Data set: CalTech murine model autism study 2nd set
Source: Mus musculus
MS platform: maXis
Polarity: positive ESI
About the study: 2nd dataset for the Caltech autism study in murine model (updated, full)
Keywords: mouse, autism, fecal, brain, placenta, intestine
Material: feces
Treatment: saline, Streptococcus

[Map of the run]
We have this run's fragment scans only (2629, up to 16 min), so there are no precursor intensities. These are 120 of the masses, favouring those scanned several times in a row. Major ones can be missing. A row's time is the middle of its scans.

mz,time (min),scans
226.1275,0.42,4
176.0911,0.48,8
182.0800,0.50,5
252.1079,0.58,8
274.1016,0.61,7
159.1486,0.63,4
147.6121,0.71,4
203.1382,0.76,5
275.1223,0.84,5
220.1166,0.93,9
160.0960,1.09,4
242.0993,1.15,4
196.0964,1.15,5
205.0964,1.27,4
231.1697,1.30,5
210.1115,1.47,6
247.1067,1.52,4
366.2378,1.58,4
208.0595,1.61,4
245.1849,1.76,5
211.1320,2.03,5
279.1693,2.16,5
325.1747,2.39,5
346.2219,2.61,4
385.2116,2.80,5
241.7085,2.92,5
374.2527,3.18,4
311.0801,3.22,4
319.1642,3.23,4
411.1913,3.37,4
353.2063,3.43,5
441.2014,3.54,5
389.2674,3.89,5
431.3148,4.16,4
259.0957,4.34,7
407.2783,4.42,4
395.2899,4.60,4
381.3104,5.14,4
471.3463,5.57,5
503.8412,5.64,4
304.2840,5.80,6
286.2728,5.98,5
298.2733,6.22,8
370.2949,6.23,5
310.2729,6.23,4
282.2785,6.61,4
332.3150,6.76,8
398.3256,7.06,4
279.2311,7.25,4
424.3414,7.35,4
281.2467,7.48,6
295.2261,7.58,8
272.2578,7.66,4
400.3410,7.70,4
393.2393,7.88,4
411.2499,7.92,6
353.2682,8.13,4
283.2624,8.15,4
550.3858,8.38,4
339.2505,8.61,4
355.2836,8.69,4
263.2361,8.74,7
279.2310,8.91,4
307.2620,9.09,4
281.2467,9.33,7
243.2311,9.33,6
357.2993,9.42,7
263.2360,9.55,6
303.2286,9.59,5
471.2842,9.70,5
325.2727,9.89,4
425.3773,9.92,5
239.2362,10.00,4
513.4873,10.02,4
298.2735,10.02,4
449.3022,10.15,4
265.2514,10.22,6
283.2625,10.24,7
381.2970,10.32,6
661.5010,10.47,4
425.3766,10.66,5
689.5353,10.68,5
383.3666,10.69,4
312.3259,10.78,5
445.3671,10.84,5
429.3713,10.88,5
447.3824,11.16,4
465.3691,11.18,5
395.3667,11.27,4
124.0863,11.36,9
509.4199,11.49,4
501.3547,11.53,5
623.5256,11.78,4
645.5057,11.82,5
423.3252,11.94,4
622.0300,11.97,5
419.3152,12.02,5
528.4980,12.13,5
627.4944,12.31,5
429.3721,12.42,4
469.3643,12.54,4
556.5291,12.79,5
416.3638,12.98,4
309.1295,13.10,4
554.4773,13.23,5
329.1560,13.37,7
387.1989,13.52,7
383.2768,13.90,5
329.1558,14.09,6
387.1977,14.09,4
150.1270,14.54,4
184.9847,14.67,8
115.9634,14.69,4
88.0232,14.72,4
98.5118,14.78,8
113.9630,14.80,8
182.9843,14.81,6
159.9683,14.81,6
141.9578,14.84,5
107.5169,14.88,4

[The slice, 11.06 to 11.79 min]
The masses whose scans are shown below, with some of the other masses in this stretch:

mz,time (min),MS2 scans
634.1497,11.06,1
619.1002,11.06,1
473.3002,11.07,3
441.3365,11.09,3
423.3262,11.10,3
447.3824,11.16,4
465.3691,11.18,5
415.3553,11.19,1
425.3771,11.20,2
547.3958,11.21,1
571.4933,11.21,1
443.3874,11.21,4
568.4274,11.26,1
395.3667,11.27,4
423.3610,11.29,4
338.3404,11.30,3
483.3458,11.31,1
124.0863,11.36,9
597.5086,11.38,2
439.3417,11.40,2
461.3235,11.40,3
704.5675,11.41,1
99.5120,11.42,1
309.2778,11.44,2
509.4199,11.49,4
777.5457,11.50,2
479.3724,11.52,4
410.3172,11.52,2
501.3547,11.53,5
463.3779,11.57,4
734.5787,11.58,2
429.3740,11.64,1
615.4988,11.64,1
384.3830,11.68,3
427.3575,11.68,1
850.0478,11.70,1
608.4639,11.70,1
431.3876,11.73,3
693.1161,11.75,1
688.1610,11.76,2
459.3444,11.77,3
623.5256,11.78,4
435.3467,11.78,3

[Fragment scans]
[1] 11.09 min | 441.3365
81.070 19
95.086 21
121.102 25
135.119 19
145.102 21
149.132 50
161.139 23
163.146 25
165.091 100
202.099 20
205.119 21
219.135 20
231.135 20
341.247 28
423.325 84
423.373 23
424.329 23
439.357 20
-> Likely formula C29H44O3 ([M+H]+, ion C29H45O3+). Some main peaks are unassigned, so the spectrum may be mixed.

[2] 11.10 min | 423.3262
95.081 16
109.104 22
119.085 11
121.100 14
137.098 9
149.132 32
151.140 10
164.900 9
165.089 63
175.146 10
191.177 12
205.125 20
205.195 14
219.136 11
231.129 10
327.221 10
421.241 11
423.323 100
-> Ion formula probably C29H43O2+. This scan alone may not settle the call.

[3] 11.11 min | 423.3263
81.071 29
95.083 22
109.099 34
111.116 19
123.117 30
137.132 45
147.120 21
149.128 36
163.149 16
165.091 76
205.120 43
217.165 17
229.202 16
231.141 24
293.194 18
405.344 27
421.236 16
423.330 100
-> Small ions: 149.128 C6H17N2O2+, 137.132 C10H17+, 111.116 C8H15+. No formula scored well. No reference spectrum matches.

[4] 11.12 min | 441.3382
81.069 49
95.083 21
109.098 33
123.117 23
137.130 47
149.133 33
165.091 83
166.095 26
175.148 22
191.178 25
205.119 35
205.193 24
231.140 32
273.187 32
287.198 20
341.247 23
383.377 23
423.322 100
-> Small ions: 123.117 C9H15+, 81.069 C6H9+. No formula scored well. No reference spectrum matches.

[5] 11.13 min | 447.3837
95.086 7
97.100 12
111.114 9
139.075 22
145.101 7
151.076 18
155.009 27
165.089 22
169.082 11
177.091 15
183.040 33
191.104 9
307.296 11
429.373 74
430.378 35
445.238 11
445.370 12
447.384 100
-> Precursor loses H2O to 429.373. Small ions: 145.101 C11H13+. No formula scored well. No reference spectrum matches.

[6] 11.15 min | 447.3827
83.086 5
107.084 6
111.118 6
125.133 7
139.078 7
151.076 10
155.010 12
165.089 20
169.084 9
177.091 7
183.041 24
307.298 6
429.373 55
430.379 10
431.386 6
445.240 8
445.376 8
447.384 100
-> The ion is C29H51O3+.

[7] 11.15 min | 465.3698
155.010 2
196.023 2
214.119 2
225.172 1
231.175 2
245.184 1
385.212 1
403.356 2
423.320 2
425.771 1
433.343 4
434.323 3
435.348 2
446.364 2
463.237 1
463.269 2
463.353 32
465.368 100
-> The ion is C30H50NaO2+. This ion alone may not settle the call.

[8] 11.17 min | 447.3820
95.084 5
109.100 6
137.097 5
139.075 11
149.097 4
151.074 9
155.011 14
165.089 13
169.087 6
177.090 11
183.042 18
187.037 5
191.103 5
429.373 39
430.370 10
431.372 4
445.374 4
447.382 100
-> Likely formula C29H50O3 ([M+H]+, ion C29H51O3+).

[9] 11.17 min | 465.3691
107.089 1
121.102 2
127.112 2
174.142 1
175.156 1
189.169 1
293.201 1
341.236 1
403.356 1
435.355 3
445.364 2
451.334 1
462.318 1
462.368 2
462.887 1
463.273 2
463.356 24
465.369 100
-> Ion formula probably C30H50NaO2+. This scan alone may not settle the call.

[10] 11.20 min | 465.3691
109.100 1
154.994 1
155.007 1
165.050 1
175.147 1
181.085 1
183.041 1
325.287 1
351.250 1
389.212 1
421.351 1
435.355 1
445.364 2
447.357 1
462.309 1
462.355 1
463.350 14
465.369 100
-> The ion is C30H50NaO2+. This ion alone may not settle the call.

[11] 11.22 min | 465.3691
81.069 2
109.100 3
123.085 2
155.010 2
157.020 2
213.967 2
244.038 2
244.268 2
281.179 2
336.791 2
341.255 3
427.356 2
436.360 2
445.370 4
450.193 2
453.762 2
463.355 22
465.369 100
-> Ion formula probably C30H50NaO2+. This scan alone may not settle the call.

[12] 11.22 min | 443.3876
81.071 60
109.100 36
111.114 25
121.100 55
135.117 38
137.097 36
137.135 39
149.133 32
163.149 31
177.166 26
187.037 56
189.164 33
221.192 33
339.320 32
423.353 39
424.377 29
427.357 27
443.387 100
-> The ion is C30H51O2+.

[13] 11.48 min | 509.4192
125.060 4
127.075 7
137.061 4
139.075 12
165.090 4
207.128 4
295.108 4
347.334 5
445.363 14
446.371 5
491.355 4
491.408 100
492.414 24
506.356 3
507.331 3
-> Likely formula C31H56O5 ([M+H]+, ion C31H57O5+). (p = 0.74).
Assigned peaks:
125.060 C7H9O2+
127.075 C7H11O2+
139.075 C8H11O2+
491.408 C31H55O4+ loss of H2O

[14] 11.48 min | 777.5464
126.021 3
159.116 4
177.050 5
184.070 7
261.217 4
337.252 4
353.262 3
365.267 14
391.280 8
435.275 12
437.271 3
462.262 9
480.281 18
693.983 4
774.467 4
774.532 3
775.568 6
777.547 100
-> Small ions: 159.116 C12H15+. No formula scored well. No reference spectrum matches.

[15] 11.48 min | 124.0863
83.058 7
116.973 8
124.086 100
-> The ion is C6H10N3+. This scan alone may not settle the call.

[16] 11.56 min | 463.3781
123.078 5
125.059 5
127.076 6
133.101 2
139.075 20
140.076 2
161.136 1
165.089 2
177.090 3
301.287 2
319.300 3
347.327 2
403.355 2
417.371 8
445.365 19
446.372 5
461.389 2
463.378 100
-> The ion is C29H51O4+. (p = 0.92).
Assigned peaks:
125.059 C7H9O2+
133.101 C10H13+
139.075 C8H11O2+
177.090 C11H13O2+
301.287 C22H37+
319.300 C22H39O+
403.355 C27H47O2+ loss of C2H4O2
417.371 C28H49O2+ loss of CH2O2
445.365 C29H49O3+ loss of H2O
446.372 C29H50O3+•
463.378 precursor

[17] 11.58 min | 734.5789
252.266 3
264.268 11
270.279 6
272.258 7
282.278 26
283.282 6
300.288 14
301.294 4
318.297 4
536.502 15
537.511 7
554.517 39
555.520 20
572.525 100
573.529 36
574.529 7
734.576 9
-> Likely formula C40H79NO10 ([M+H]+, ion C40H80NO10+). (p = 0.99). Likely class: Sphingolipids.
Assigned peaks:
264.268 C18H34N+
270.279 C17H36NO+
272.258 C16H34NO2+
282.278 C18H36NO+
300.288 C18H38NO2+
536.502 C34H66NO3+
572.525 C34H70NO5+
734.576 precursor

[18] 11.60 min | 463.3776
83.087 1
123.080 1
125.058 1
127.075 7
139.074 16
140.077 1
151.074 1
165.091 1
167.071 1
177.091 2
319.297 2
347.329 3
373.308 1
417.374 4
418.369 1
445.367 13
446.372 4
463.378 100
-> Likely formula C29H50O4 ([M+H]+, ion C29H51O4+). (p = 0.87).
Chance of each structure for C29H50O4 [M+H]+:
Alpha-Tocospiro A, CC(=O)C1(O)C(C)=C(C)C(=O)C12CCC(C)(CCCC(C)CCCC(C)CCCC(C)C)O2 0.15
CC(=O)C12OC(C)(CCCC(C)CCCC(C)CCCC(C)C)CCC1(O)C(=O)C(C)=C2C 0.09
CC1=C(CCC(C)(O)CCCC(C)CCCC(C)CCCC(C)C)C(=O)C2(C)OC2(C)C1=O 0.05
CC1=C(C)C(=O)C2(C)OC(C)(CCCC(C)CCCC(C)CCCC(C)C)CCC2(O)C1=O 0.04
CC1=C(C)C(=O)C2(CCC(C)(O)CCCC(C)CCCC(C)CCCC(C)C)OC2(C)C1=O 0.04
none of these 0.63
Assigned peaks:
123.080 C8H11O+
125.058 C7H9O2+
127.075 C7H11O2+
139.074 C8H11O2+
165.091 C10H13O2+
177.091 C11H13O2+
319.297 C22H39O+
347.329 C24H43O+
373.308 C25H41O2+ loss of C4H10O2
445.367 C29H49O3+ loss of H2O
463.378 precursor

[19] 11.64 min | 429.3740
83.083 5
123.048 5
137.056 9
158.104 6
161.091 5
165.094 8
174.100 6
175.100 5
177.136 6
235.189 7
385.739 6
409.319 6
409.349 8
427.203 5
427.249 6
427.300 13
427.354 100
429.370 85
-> Ion formula probably C29H49O2+. This scan alone may not settle the call.

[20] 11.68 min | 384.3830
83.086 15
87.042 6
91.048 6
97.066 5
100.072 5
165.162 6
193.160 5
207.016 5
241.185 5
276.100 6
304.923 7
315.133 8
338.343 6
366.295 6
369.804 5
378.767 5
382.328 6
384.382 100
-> Ion formula probably C24H50NO2+.

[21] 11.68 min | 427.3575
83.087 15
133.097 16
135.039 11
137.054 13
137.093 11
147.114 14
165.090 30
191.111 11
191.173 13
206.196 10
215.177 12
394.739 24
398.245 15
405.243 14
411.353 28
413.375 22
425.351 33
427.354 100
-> Ion formula probably C29H47O2+. This scan alone may not settle the call.

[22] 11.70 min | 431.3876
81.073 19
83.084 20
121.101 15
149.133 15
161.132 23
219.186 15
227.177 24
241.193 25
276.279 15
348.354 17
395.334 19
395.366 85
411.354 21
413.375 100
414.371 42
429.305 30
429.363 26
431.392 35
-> The ion is C29H51O2+.

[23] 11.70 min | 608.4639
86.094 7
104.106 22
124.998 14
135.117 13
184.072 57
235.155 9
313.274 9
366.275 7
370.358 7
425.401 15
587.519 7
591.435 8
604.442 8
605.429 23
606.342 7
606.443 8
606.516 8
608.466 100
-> LPC 24:0, C32H66NO7P, [M+H]+; lysophosphatidylcholine by its class-specific fragments.
Assigned peaks:
104.106 C5H14NO+
135.117 C10H15+
184.072 C5H15NO4P+
235.155 C14H21NO2+•
313.274 C19H37O3+
366.275 C18H41NO4P+
425.401 C30H51N+•
591.435 C32H64O7P+ loss of NH3
608.466 precursor

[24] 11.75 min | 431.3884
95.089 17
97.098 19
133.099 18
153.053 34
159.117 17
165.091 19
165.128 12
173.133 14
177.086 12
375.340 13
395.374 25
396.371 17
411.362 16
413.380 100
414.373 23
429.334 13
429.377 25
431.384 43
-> Ion formula probably C29H51O2+.

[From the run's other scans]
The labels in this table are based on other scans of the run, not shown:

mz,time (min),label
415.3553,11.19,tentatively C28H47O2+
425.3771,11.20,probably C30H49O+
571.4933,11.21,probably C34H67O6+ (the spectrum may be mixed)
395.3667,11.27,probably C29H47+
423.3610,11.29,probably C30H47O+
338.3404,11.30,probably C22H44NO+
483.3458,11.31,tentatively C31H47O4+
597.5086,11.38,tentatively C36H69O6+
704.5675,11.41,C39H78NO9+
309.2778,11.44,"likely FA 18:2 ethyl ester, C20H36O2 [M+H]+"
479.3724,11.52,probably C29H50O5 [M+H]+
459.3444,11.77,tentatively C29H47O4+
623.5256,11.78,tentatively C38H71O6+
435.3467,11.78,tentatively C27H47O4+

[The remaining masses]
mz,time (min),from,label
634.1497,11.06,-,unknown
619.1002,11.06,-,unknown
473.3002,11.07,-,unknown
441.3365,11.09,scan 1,probably C29H44O3 [M+H]+ (the spectrum may be mixed)
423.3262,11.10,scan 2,tentatively C29H43O2+
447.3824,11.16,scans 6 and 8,probably C29H50O3 [M+H]+
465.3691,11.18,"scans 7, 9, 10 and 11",probably C30H50NaO2+
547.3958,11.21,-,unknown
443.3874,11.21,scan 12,probably C30H51O2+
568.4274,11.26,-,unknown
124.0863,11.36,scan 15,probably C6H10N3+
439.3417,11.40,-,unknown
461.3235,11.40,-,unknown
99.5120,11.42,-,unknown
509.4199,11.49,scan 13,probably C31H56O5 [M+H]+
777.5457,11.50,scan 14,unknown
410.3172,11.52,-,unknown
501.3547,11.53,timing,probably [M+Na]+ of the molecule that gives 479.3724 (C29H50O5)
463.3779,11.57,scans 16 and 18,probably C29H50O4 [M+H]+
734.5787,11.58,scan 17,probably C40H79NO10 [M+H]+
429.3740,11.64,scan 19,tentatively C29H49O2+
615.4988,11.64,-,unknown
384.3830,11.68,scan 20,tentatively C24H50NO2+
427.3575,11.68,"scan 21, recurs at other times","tentatively C29H47O2+ (perhaps background, or a peak's tail)"
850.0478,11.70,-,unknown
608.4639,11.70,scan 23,"LPC 24:0, C32H66NO7P [M+H]+"
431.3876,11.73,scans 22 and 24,probably C29H51O2+
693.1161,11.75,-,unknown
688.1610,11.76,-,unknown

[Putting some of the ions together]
- At 11.52 min, 2 masses probably come from one molecule, C29H50O5: 479.3724 [M+H]+ and 501.3547 [M+Na]+.